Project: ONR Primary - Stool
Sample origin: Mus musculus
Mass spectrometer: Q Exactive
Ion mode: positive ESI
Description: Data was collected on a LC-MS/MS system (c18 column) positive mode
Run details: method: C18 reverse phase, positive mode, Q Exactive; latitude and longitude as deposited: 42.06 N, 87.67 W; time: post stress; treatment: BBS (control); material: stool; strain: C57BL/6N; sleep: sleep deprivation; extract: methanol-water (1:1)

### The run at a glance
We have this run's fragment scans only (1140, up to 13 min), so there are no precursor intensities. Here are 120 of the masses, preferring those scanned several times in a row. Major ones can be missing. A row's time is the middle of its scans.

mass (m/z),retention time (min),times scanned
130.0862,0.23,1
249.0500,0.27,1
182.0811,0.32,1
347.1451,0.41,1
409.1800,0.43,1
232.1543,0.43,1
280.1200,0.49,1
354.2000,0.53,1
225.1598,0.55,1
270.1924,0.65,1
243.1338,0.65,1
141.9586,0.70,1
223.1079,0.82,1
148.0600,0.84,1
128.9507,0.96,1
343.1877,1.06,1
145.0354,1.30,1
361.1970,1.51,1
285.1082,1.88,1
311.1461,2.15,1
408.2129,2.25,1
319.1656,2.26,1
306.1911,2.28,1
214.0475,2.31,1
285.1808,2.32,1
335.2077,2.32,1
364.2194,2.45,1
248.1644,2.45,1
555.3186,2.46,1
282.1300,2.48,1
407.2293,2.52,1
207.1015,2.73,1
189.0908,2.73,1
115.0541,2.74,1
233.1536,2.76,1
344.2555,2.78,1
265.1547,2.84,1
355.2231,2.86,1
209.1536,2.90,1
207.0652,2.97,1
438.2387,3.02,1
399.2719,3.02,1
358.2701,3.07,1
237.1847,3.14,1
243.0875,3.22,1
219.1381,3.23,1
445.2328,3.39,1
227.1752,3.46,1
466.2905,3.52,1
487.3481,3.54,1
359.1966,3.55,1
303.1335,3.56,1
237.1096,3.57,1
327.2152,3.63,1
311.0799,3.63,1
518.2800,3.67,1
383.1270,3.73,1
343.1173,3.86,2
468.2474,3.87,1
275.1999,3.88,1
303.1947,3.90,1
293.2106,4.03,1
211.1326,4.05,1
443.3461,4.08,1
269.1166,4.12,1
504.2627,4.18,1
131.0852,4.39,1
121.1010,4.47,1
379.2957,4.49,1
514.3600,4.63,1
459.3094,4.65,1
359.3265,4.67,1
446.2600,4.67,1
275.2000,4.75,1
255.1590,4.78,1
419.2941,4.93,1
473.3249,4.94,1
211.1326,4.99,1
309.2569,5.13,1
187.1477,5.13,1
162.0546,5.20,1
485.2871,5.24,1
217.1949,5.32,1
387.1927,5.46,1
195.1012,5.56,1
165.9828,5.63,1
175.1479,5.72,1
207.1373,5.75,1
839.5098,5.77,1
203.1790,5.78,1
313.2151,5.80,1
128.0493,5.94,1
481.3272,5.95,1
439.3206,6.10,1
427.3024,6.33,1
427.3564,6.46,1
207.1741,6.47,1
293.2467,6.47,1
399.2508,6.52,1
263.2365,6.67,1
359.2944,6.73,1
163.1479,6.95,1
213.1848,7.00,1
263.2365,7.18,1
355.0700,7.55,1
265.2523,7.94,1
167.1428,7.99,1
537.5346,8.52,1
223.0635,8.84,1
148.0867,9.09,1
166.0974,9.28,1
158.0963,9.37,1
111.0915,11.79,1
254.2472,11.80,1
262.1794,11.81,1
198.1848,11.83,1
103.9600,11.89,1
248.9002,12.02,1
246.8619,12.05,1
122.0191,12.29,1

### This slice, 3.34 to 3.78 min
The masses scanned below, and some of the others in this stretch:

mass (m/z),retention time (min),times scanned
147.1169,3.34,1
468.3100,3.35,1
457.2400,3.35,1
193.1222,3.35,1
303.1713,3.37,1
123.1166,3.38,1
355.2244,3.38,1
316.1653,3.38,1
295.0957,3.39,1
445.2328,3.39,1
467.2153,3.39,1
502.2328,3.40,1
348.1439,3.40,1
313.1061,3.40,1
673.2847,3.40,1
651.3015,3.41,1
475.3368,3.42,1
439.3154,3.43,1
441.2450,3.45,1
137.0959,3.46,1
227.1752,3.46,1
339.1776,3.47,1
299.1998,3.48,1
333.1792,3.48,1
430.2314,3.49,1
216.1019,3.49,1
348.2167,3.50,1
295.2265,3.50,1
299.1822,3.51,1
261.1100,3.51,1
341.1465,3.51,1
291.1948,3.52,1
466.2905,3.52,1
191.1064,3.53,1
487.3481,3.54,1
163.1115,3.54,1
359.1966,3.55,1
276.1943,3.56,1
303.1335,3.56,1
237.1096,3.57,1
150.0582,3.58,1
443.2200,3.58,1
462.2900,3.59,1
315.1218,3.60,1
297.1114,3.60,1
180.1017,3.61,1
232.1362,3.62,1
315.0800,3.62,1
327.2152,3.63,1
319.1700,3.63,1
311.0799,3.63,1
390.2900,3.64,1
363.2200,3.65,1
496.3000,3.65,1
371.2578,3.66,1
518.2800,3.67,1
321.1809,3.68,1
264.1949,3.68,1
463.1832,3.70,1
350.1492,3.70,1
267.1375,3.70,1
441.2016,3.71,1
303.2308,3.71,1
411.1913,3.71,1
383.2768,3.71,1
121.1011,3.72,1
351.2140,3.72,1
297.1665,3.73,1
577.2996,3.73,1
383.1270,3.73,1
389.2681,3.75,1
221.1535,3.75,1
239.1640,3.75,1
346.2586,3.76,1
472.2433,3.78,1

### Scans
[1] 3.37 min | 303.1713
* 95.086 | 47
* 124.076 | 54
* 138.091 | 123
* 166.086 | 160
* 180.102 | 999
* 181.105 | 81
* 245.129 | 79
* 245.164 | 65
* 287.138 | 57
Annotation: Tentative composition C17H23N2O3+. Estimated probability 0.53.
Fragment ions: 287.138 C16H19N2O3+ loss of CH4; 245.164 C15H21N2O+ loss of C2H2O2; 245.129 C14H17N2O2+ loss of C3H6O; 180.102 C10H14NO2+ loss of C7H9NO; 166.086 C9H12NO2+ loss of C8H11NO; 138.091 C8H12NO+ loss of C9H11NO2; 124.076 C7H10NO+ loss of C10H13NO2; 95.086 C7H11+

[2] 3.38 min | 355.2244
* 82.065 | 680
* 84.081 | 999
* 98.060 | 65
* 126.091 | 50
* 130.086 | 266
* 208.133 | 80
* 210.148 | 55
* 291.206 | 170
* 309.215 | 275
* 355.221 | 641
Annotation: Tentative composition C18H31N2O5+. This scan alone may not settle the call. Estimated probability 0.73.
Fragment ions: 355.221 C18H31N2O5+ precursor; 291.206 C17H27N2O2+ loss of CH2O2 + H2O; 210.148 C12H20NO2+ loss of C6H11NO3; 208.133 C12H18NO2+ loss of C6H13NO3; 130.086 C6H12NO2+; 126.091 C7H12NO+; 98.060 C5H8NO+; 84.081 C5H10N+; 82.065 C5H8N+

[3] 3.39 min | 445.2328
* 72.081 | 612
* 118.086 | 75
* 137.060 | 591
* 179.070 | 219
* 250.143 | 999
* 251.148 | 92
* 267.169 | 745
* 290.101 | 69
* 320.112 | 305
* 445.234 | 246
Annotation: [M+H]+ of C24H32N2O6; best candidate, uncertain: JBIR-94, COc1cc(CCC(=O)NCCCCNC(=O)CCc2ccc(O)c(OC)c2)ccc1O. Estimated probability 0.67. Class: Phenols.
Possible structures for C24H32N2O6 [M+H]+ (probability): JBIR-94, COc1cc(CCC(=O)NCCCCNC(=O)CCc2ccc(O)c(OC)c2)ccc1O (0.67); other (0.33)
Fragment ions: 445.234 C24H33N2O6+ precursor; 320.112 C16H18NO6+ loss of C8H15N; 267.169 C14H23N2O3+ loss of C10H10O3; 250.143 C14H20NO3+ loss of C10H13NO3; 179.070 C10H11O3+; 137.060 C8H9O2+; 118.086 C5H12NO2+; 72.081 C4H10N+

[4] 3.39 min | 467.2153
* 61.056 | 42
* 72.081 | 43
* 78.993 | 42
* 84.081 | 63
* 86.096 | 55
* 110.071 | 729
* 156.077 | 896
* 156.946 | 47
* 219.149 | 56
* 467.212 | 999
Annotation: Comes out with scan 3, and the two masses fit one molecule, C24H32N2O6, as [M+H]+ there and [M+Na]+ here. Going by this scan only: Small ions: 156.077 C6H10N3O2+, 110.071 C5H8N3+, 86.096 C5H12N+, 84.081 C5H10N+. No confident formula. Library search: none.

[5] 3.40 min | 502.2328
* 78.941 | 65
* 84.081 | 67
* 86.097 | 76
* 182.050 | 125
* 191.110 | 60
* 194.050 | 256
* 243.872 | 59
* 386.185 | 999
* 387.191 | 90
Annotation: Small ions: 86.097 C5H12N+, 84.081 C5H10N+. No confident formula. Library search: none.

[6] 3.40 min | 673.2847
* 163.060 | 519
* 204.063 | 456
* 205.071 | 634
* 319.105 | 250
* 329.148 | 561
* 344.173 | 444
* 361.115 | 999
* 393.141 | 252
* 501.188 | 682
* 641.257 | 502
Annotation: C34H42N4NaO9+; most likely C34H42N4O9 as [M+Na]+. No structure assigned. This scan alone may not settle the call. Estimated probability 0.72.
Fragment ions: 641.257 C33H38N4NaO8+ loss of CH4O; 344.173 C20H23N3NaO+; 329.148 C16H22N2NaO4+; 205.071 C8H13O6+; 204.063 C9H11NNaO3+; 163.060 C6H11O5+

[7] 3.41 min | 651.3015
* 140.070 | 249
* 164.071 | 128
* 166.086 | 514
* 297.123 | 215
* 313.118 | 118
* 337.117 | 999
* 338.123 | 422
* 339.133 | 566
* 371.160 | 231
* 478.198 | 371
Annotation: Comes out with scan 6, and the two masses fit one molecule, C34H42N4O9, as [M+Na]+ there and [M+H]+ here. So this ion is probably C34H43N4O9+.
Fragment ions: 478.198 C26H28N3O6+ loss of C8H15NO3; 371.160 C20H23N2O5+; 339.133 C19H19N2O4+; 338.123 C16H20NO7+; 337.117 C19H17N2O4+; 313.118 C17H17N2O4+; 297.123 C17H17N2O3+; 166.086 C9H12NO2+; 164.071 C9H10NO2+; 140.070 C7H10NO2+

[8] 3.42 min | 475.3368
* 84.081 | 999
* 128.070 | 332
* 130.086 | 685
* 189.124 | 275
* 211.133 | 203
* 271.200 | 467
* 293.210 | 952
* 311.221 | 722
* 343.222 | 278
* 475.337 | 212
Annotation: Tentative composition C24H47N2O7+. Estimated probability 0.59.
Fragment ions: 475.337 C24H47N2O7+ precursor; 343.222 C17H31N2O5+ loss of C7H16O2; 311.221 C18H31O4+ loss of C6H16N2O3; 271.200 C14H27N2O3+; 211.133 C12H19O3+; 189.124 C8H17N2O3+; 130.086 C6H12NO2+; 128.070 C6H10NO2+; 84.081 C5H10N+

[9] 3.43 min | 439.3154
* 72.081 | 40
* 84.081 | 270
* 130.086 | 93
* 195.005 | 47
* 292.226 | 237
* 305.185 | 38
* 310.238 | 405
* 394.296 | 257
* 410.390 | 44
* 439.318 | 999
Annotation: Tentative composition C24H43N2O5+. This scan alone may not settle the call. Estimated probability 0.73.
Fragment ions: 439.318 C24H43N2O5+ precursor; 394.296 C23H40NO4+ loss of CH3NO; 310.238 C18H32NO3+ loss of C6H11NO2; 292.226 C18H30NO2+ loss of C6H13NO3; 130.086 C6H12NO2+; 84.081 C5H10N+; 72.081 C4H10N+

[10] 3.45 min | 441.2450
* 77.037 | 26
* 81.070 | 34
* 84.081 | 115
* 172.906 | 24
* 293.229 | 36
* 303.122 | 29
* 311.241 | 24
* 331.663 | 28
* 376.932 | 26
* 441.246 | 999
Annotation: Small ions: 84.081 C5H10N+, 81.070 C6H9+. No confident formula. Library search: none.

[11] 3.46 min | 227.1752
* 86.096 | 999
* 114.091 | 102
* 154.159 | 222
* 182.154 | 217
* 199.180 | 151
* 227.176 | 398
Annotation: Tentatively Cyclo(L-leucyl-leucyl), CC(C)CC1NC(=O)C(CC(C)C)NC1=O or a related isomer (C12H22N2O2, [M+H]+). Estimated probability 0.51.
Fragment ions: 227.176 C12H23N2O2+ precursor; 199.180 C11H23N2O+ loss of CO; 182.154 C11H20NO+ loss of CH3NO; 154.159 C10H20N+ loss of C2H3NO2; 114.091 C6H12NO+ loss of C6H11NO; 86.096 C5H12N+ loss of C7H11NO2

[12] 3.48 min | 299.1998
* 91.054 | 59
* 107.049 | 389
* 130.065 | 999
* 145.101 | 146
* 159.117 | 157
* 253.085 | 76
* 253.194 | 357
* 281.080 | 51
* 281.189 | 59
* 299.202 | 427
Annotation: Composition C20H27O2+; not identified further. Estimated probability 0.96.
Fragment ions: 299.202 C20H27O2+ precursor; 281.189 C20H25O+ loss of H2O; 253.194 C19H25+ loss of CH2O2; 159.117 C12H15+ loss of C8H12O2; 145.101 C11H13+ loss of C9H14O2; 107.049 C7H7O+ loss of C13H20O; 91.054 C7H7+

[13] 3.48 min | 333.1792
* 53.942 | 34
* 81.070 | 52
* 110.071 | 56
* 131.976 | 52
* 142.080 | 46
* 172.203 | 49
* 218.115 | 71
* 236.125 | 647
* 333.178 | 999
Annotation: C16H26N2NaO4+; most likely C16H26N2O4 as [M+Na]+. No structure assigned. This scan alone may not settle the call. Estimated probability 0.74.
Fragment ions: 333.178 C16H26N2NaO4+ precursor; 236.125 C11H19NNaO3+ loss of C5H7NO; 218.115 C11H17NNaO2+ loss of C5H9NO2; 81.070 C6H9+

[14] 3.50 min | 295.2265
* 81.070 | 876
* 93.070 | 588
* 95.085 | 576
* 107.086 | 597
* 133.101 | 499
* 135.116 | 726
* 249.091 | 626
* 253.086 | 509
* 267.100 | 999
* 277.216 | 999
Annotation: Losses from the precursor: H2O to 277.216. Small ions: 135.116 C10H15+, 133.101 C10H13+, 107.086 C8H11+, 95.085 C7H11+, 93.070 C7H9+, 81.070 C6H9+. No confident formula. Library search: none.

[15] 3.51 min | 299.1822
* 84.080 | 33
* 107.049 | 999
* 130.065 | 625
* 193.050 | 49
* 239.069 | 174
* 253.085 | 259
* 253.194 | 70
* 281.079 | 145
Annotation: Small ions: 130.065 C9H8N+. No confident formula. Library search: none.

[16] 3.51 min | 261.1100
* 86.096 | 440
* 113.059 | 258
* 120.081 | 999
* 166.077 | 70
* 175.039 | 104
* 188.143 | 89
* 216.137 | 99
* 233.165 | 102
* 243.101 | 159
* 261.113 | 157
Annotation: Losses from the precursor: H2O to 243.101. Small ions: 120.081 C8H10N+, 86.096 C5H12N+. No confident formula. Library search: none.

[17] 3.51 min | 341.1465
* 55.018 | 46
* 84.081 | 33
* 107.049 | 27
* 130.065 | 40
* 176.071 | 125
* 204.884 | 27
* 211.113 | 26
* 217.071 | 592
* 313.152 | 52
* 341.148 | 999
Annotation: Tentative composition C17H22N2NaO4+. Estimated probability 0.77.
Fragment ions: 341.148 C17H22N2NaO4+ precursor; 313.152 C16H22N2NaO3+ loss of CO; 217.071 C10H12NNaO3+•; 176.071 C10H10NO2+ loss of C7H12NNaO2; 130.065 C9H8N+; 107.049 C7H7O+; 84.081 C5H10N+; 55.018 C3H3O+

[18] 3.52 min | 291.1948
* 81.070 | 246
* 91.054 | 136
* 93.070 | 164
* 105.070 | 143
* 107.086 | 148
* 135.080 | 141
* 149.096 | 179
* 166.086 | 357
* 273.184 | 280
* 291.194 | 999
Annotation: Composition C18H27O3+; not identified further. Estimated probability 0.97.
Fragment ions: 291.194 C18H27O3+ precursor; 273.184 C18H25O2+ loss of H2O; 149.096 C10H13O+ loss of C8H14O2; 135.080 C9H11O+ loss of C9H16O2; 107.086 C8H11+ loss of C10H16O3; 105.070 C8H9+ loss of C10H18O3; 93.070 C7H9+ loss of C11H18O3; 91.054 C7H7+; 81.070 C6H9+

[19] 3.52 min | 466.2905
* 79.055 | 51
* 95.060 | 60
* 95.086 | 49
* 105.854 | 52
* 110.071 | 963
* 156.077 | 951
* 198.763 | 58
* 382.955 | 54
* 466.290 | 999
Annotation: Tentative composition C24H40N3O6+. Estimated probability 0.64. Class: Carboxylic acids and derivatives.
Fragment ions: 466.290 C24H40N3O6+ precursor; 156.077 C6H10N3O2+; 110.071 C5H8N3+; 95.086 C7H11+; 95.060 C5H7N2+; 79.055 C6H7+

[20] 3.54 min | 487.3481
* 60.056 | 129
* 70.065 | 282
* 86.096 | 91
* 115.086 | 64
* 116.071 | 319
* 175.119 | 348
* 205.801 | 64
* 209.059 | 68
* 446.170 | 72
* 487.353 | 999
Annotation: Small ions: 116.071 C5H10NO2+, 115.086 C5H11N2O+, 86.096 C5H12N+, 70.065 C4H8N+. Ranked ion formulas (unconfirmed): C24H47N4O6+, score 0.17. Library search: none.

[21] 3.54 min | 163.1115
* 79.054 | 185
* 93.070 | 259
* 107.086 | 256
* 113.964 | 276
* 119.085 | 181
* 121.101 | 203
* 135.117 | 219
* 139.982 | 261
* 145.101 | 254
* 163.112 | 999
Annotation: Composition C11H15O+; not identified further. Estimated probability 1.00.
Fragment ions: 163.112 C11H15O+ precursor; 145.101 C11H13+ loss of H2O; 135.117 C10H15+ loss of CO; 121.101 C9H13+ loss of C2H2O; 119.085 C9H11+ loss of C2H4O; 107.086 C8H11+ loss of C3H4O; 93.070 C7H9+ loss of C4H6O; 79.054 C6H7+ loss of C5H8O

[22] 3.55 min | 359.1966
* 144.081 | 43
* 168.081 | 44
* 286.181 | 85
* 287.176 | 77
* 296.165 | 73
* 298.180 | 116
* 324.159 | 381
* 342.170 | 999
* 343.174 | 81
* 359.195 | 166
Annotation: C20H27N2O4+; most likely C20H26N2O4 as [M+H]+. No structure assigned. Estimated probability 0.89.
Possible structures for C20H26N2O4 [M+H]+ (probability): O=C(O)CCCCCCCC1NC(C(=O)O)Cc2c1[nH]c1ccccc21 (in silico) (0.17); other (0.83)
Fragment ions: 359.195 C20H27N2O4+ precursor; 342.170 C20H24NO4+ loss of NH3; 324.159 C20H22NO3+ loss of H2O + NH3; 298.180 C19H24NO2+ loss of CH3NO2; 296.165 C19H22NO2+ loss of CH5NO2; 287.176 C17H23N2O2+ loss of C3H4O2; 286.181 C18H24NO2+ loss of C2H3NO2; 168.081 C12H10N+ loss of C8H17NO4; 144.081 C10H10N+

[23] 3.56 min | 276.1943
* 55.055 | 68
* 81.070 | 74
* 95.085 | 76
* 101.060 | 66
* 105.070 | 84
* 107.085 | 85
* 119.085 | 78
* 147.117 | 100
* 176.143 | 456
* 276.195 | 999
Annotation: Small ions: 147.117 C11H15+, 119.085 C9H11+, 107.085 C8H11+, 105.070 C8H9+, 95.085 C7H11+, 81.070 C6H9+, 55.055 C4H7+. Ranked ion formulas (unconfirmed): C17H26NO2+, score 0.46. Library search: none.

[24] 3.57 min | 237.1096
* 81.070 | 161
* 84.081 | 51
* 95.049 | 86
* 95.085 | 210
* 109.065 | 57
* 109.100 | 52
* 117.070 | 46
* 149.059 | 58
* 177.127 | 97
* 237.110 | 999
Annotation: Small ions: 109.100 C8H13+, 109.065 C7H9O+, 95.085 C7H11+, 84.081 C5H10N+, 81.070 C6H9+. No confident formula. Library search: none.

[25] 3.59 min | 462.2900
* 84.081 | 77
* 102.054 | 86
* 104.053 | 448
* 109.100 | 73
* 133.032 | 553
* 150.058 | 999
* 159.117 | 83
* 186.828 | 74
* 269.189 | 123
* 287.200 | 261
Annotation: Tentative composition C23H44NO6S+. This scan alone may not settle the call. Estimated probability 0.59.
Fragment ions: 159.117 C12H15+; 150.058 C5H12NO2S+; 133.032 C5H9O2S+; 109.100 C8H13+; 104.053 C4H10NS+; 102.054 C4H8NO2+; 84.081 C5H10N+

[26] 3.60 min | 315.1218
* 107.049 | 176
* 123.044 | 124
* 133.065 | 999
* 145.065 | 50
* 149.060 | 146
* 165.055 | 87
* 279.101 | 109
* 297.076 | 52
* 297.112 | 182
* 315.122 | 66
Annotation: C18H19O5+; most likely C18H18O5 as [M+H]+. No structure assigned. Estimated probability 0.99.
Possible structures for C18H18O5 [M+H]+ (probability): 5-Hydroxyenterolactone, O=C1OCC(Cc2cccc(O)c2)C1Cc1cc(O)cc(O)c1 (0.26); 4'-Hydroxyenterolactone, O=C1OCC(Cc2ccc(O)c(O)c2)C1Cc1cccc(O)c1 (0.10); 4-Hydroxyenterolactone, O=C1OCC(Cc2cccc(O)c2)C1Cc1ccc(O)c(O)c1 (0.08); 6'-Hydroxyenterolactone, O=C1OCC(Cc2cc(O)ccc2O)C1Cc1cccc(O)c1 (0.04); 6-Hydroxyenterolactone, O=C1OCC(Cc2cccc(O)c2)C1Cc1cc(O)ccc1O (0.04); other (0.48)
Fragment ions: 315.122 C18H19O5+ precursor; 297.112 C18H17O4+ loss of H2O; 279.101 C18H15O3+ loss of 2 H2O; 165.055 C9H9O3+ loss of C9H10O2; 149.060 C9H9O2+ loss of C9H10O3; 145.065 C10H9O+ loss of C8H10O4; 133.065 C9H9O+ loss of C9H10O4; 123.044 C7H7O2+ loss of C11H12O3; 107.049 C7H7O+

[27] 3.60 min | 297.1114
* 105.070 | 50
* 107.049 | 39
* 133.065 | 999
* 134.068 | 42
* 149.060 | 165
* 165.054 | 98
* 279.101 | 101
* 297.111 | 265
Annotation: Elutes with scan 26, and together they fit one molecule, C18H18O5, as [M+H]+ there and [M+H-H2O]+ here. So this ion is probably C18H17O4+.
Possible structures for C18H18O5 [M+H-H2O]+ (probability): 4-Hydroxyenterolactone, O=C1OCC(Cc2cccc(O)c2)C1Cc1ccc(O)c(O)c1 (0.24); 5-Hydroxyenterolactone, O=C1OCC(Cc2cccc(O)c2)C1Cc1cc(O)cc(O)c1 (0.20); 6-Hydroxyenterolactone, O=C1OCC(Cc2cccc(O)c2)C1Cc1cc(O)ccc1O (0.09); 2-Hydroxyenterolactone, O=C1OCC(Cc2cccc(O)c2)C1Cc1cccc(O)c1O (0.04); other (0.43)
Fragment ions: 297.111 C18H17O4+ precursor; 279.101 C18H15O3+ loss of H2O; 165.054 C9H9O3+ loss of C9H8O; 149.060 C9H9O2+ loss of C9H8O2; 133.065 C9H9O+ loss of C9H8O3; 105.070 C8H9+ loss of C10H8O4

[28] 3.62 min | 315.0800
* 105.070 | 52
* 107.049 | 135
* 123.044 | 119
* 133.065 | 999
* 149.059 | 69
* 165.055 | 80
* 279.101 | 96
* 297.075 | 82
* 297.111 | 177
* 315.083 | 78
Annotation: Tentative composition C16H15N2O3S+. Estimated probability 0.53.
Fragment ions: 315.083 C16H15N2O3S+ precursor; 165.055 C9H9O3+ loss of C7H6N2S; 149.059 C9H9O2+ loss of C7H6N2OS; 133.065 C9H9O+ loss of C7H6N2O2S; 123.044 C7H7O2+ loss of C9H8N2OS; 107.049 C7H7O+; 105.070 C8H9+

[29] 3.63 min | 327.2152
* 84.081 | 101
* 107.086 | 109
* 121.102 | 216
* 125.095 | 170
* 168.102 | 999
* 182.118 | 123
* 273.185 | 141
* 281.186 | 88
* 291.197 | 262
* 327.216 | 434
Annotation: Small ions: 121.102 C9H13+, 107.086 C8H11+, 84.081 C5H10N+. No confident formula. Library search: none.

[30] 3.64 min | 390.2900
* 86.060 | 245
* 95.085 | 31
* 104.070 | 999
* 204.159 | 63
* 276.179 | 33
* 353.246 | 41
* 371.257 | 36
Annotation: Small ions: 104.070 C4H10NO2+, 86.060 C4H8NO+. No confident formula. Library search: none.

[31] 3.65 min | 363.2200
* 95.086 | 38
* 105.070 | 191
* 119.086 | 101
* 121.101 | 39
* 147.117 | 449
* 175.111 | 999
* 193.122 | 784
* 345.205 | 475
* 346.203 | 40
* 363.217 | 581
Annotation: Small ions: 147.117 C11H15+, 119.086 C9H11+, 105.070 C8H9+. No confident formula. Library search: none.

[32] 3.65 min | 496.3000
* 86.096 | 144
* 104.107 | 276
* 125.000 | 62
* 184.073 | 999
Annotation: Lipid PC 15:0 (C23H46NO8P, [M+H]+); chains and positions are not fixed. Estimated probability 0.95.
Fragment ions: 184.073 C5H15NO4P+; 125.000 C2H6O4P+; 104.107 C5H14NO+; 86.096 C5H12N+

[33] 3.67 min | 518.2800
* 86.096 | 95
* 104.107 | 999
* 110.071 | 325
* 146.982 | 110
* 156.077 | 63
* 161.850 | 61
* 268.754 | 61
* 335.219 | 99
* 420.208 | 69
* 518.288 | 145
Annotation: Appears at about the same time as scan 32, and together they fit one molecule, C23H46NO8P, as [M+H]+ there and [M+Na]+ here. Going by this scan only: Small ions: 110.071 C5H8N3+, 104.107 C5H14NO+, 86.096 C5H12N+. No confident formula. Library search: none.

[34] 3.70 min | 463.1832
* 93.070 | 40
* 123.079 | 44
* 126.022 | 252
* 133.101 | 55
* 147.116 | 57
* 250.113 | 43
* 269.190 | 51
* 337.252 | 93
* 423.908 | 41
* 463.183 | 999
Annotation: Likely Diferuloyl putrescine, COc1cc(C=CC(=O)NCCCCNC(=O)C=Cc2ccc(O)c(OC)c2)ccc1O (C24H28N2O6, [M+Na]+). This ion alone may not settle the call. Estimated probability 0.89.
Fragment ions: 463.183 C24H28N2NaO6+ precursor; 269.190 C19H25O+ loss of C5H3N2NaO5; 147.116 C11H15+; 133.101 C10H13+; 93.070 C7H9+

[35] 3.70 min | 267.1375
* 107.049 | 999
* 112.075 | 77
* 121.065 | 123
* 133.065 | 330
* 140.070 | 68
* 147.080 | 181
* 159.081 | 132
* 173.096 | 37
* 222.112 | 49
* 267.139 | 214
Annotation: C18H19O2+; most likely C18H18O2 as [M+H]+. No structure assigned. Estimated probability 0.77.
Possible structures for C18H18O2 [M+H]+ (probability): 4b,5,6,10b,11,12-hexahydrochrysene-2,8-diol, Oc1ccc2c(c1)CCC1c3ccc(O)cc3CCC21 (0.08); Oc1ccc2c(c1)CCC1(C2)Cc2ccc(O)cc2C1 (0.05); Oc1ccc2c(c1)CC1(CC2)Cc2ccc(O)cc2C1 (0.04); other (0.83)
Fragment ions: 267.139 C18H19O2+ precursor; 159.081 C11H11O+ loss of C7H8O; 147.080 C10H11O+ loss of C8H8O; 133.065 C9H9O+ loss of C9H10O; 121.065 C8H9O+ loss of C10H10O; 107.049 C7H7O+ loss of C11H12O

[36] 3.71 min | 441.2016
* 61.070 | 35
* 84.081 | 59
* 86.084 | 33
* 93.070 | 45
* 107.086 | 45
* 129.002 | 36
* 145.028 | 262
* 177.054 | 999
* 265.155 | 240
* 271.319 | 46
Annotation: Appears at about the same time as scan 34, and together they fit one molecule, C24H28N2O6, as [M+Na]+ there and [M+H]+ here. C24H28N2O6, seen as [M+H]+; assigned to Diferuloyl putrescine, COc1cc(C=CC(=O)NCCCCNC(=O)C=Cc2ccc(O)c(OC)c2)ccc1O. Estimated probability 0.92.
Possible structures for C24H28N2O6 [M+H]+ (probability): Diferuloyl putrescine, COc1cc(C=CC(=O)NCCCCNC(=O)C=Cc2ccc(O)c(OC)c2)ccc1O (0.92); other (0.08)
Fragment ions: 265.155 C14H21N2O3+ (piece *NCCCCNC(=O)C=Cc1ccc(O)c(OC)c1); 177.054 C10H9O3+ feruloyl acylium; 145.028 C9H5O2+; 107.086 C8H11+; 93.070 C7H9+; 84.081 C5H10N+

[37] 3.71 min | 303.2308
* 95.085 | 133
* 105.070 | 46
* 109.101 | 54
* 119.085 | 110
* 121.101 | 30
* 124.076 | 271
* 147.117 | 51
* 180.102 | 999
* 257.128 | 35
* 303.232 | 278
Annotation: Tentative composition C20H31O2+. This scan alone may not settle the call. Much of the strong signal is not assigned to this ion.

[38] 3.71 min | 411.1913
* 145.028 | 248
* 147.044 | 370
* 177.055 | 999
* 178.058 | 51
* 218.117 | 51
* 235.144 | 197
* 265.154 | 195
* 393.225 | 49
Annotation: Likely COc1cc(C=CC(=O)NCCCCNC(=O)C=Cc2ccc(O)cc2)ccc1O (C23H26N2O5, [M+H]+). Estimated probability 0.71. Class: Cinnamic acids and derivatives.
Possible structures for C23H26N2O5 [M+H]+ (probability): COc1cc(C=CC(=O)NCCCCNC(=O)C=Cc2ccc(O)cc2)ccc1O (0.71); Coumaroyl feruloylputrescine, COc1cc(C=CC(=O)N(CCCCN)C(=O)C=Cc2ccc(O)cc2)ccc1O (0.04); other (0.25)
Fragment ions: 265.154 C14H21N2O3+ loss of C9H6O2; 235.144 C13H19N2O2+ (piece *NCCCCNC(=O)C=Cc1ccc(O)cc1); 218.117 C13H16NO2+ (piece *CCCCNC(=O)C=Cc1ccc(O)cc1); 177.055 C10H9O3+ feruloyl acylium; 147.044 C9H7O2+ coumaroyl acylium; 145.028 C9H5O2+

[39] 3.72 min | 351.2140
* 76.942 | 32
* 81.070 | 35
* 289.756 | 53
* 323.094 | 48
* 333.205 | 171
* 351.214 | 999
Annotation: Tentative composition C18H32NaO5+. Estimated probability 0.67.
Fragment ions: 351.214 C18H32NaO5+ precursor; 333.205 C18H30NaO4+ loss of H2O; 81.070 C6H9+

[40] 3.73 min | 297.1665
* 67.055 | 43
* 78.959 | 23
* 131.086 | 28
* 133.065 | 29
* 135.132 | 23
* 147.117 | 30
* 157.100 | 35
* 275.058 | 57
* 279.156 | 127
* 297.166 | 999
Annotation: Tentative composition C14H26NaO5+. This scan alone may not settle the call. Estimated probability 0.79.
Fragment ions: 297.166 C14H26NaO5+ precursor; 279.156 C14H24NaO4+ loss of H2O; 157.100 C12H13+; 147.117 C11H15+; 133.065 C9H9O+; 131.086 C10H11+; 67.055 C5H7+

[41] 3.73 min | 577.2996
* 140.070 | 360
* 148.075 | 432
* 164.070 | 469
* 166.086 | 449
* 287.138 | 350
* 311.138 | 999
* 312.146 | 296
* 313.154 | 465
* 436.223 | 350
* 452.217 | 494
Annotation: Tentative composition C32H41N4O6+. Estimated probability 0.58.
Fragment ions: 452.217 C25H30N3O5+ loss of C7H11NO; 436.223 C25H30N3O4+ loss of C7H11NO2; 313.154 C18H21N2O3+; 312.146 C18H20N2O3+•; 311.138 C18H19N2O3+; 287.138 C16H19N2O3+; 166.086 C9H12NO2+; 164.070 C9H10NO2+; 148.075 C9H10NO+; 140.070 C7H10NO2+

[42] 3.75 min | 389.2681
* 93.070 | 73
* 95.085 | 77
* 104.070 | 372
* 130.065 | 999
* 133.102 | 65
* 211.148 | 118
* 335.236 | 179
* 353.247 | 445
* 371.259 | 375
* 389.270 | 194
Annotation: Composition C24H37O4+; not identified further. Much of the strong signal is not assigned to this ion.

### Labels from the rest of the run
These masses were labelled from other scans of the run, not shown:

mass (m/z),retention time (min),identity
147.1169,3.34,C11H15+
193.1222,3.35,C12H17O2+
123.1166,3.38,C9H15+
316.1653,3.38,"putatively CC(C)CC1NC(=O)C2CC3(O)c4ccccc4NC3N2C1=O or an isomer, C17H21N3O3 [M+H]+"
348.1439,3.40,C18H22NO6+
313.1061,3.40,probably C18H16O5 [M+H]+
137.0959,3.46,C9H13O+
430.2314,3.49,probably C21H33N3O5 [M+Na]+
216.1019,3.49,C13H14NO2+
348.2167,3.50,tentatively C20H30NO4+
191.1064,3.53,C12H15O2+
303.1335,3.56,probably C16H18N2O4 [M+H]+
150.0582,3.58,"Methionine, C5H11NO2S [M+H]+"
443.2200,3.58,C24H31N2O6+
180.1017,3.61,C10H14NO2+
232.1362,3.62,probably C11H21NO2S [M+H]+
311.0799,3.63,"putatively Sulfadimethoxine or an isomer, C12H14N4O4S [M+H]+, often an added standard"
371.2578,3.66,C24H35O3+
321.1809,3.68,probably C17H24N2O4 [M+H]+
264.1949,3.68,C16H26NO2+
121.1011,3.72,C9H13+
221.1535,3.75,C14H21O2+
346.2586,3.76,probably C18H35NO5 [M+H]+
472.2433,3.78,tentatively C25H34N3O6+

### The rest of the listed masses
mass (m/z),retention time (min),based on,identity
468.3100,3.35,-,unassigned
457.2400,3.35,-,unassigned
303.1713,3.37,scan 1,tentatively C17H23N2O3+
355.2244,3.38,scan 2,tentatively C18H31N2O5+
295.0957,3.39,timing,probably [M+H-H2O]+ of the molecule that gives 313.1061 (C18H16O5)
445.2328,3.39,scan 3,"tentatively JBIR-94, C24H32N2O6 [M+H]+"
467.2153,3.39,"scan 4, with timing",probably [M+Na]+ of the molecule that gives 445.2328 (tentatively JBIR-94)
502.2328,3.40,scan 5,unassigned
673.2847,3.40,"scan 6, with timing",probably [M+Na]+ of the molecule that gives 651.3015 (C34H42N4O9)
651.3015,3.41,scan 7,probably C34H42N4O9 [M+H]+
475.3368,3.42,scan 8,tentatively C24H47N2O7+
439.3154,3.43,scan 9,tentatively C24H43N2O5+
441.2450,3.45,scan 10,unassigned
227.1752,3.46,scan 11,"tentatively Cyclo(L-leucyl-leucyl) or an isomer, C12H22N2O2 [M+H]+"
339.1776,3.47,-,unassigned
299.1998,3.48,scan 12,C20H27O2+
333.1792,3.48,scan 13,probably C16H26N2O4 [M+Na]+
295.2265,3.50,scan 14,unassigned
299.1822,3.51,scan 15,unassigned
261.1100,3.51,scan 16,unassigned
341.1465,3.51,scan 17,tentatively C17H22N2NaO4+
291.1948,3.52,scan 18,C18H27O3+
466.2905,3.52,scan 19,tentatively C24H40N3O6+
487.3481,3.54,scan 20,unassigned
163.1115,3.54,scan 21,C11H15O+
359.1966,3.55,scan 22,probably C20H26N2O4 [M+H]+
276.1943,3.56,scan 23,unassigned
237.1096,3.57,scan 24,unassigned
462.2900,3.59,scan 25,tentatively C23H44NO6S+
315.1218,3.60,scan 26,probably C18H18O5 [M+H]+
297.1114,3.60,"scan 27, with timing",probably [M+H-H2O]+ of the molecule that gives 315.1218 (C18H18O5)
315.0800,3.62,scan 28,tentatively C16H15N2O3S+
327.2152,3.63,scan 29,unassigned
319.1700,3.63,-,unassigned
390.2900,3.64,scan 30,unassigned
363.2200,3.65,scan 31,unassigned
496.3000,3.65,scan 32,"PC 15:0, C23H46NO8P [M+H]+"
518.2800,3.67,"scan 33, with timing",probably [M+Na]+ of the molecule that gives 496.3000 (PC 15:0)
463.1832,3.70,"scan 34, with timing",probably [M+Na]+ of the molecule that gives 441.2016 (Diferuloyl putrescine)
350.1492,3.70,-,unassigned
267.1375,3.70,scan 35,probably C18H18O2 [M+H]+
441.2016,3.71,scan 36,"Diferuloyl putrescine, C24H28N2O6 [M+H]+"
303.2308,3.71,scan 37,tentatively C20H31O2+ (the spectrum may be mixed)
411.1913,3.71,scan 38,"likely COc1cc(C=CC(=O)NCCCCNC(=O)C=Cc2ccc(O)cc2)ccc1O, C23H26N2O5 [M+H]+"
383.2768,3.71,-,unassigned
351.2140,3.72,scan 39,tentatively C18H32NaO5+
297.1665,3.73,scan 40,tentatively C14H26NaO5+
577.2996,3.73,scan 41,tentatively C32H41N4O6+
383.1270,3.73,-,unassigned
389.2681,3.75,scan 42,probably C24H37O4+ (the spectrum may be mixed)
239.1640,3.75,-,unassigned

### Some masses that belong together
- At 3.39 min, 2 masses probably come from one molecule, tentatively JBIR-94 (C24H32N2O6): 445.2328 [M+H]+ and 467.2153 [M+Na]+.
- At 3.40 min, 2 masses probably come from one molecule, C18H16O5: 313.1061 [M+H]+ and 295.0957 [M+H-H2O]+.
- At 3.41 min, 2 masses probably come from one molecule, C34H42N4O9: 651.3015 [M+H]+ and 673.2847 [M+Na]+.
- At 3.60 min, 2 masses probably come from one molecule, C18H18O5: 315.1218 [M+H]+ and 297.1114 [M+H-H2O]+.
- At 3.65 min, 2 masses probably come from one molecule, PC 15:0 (C23H46NO8P): 496.3000 [M+H]+ and 518.2800 [M+Na]+.
- At 3.71 min, 2 masses probably come from one molecule, Diferuloyl putrescine (C24H28N2O6): 441.2016 [M+H]+ and 463.1832 [M+Na]+.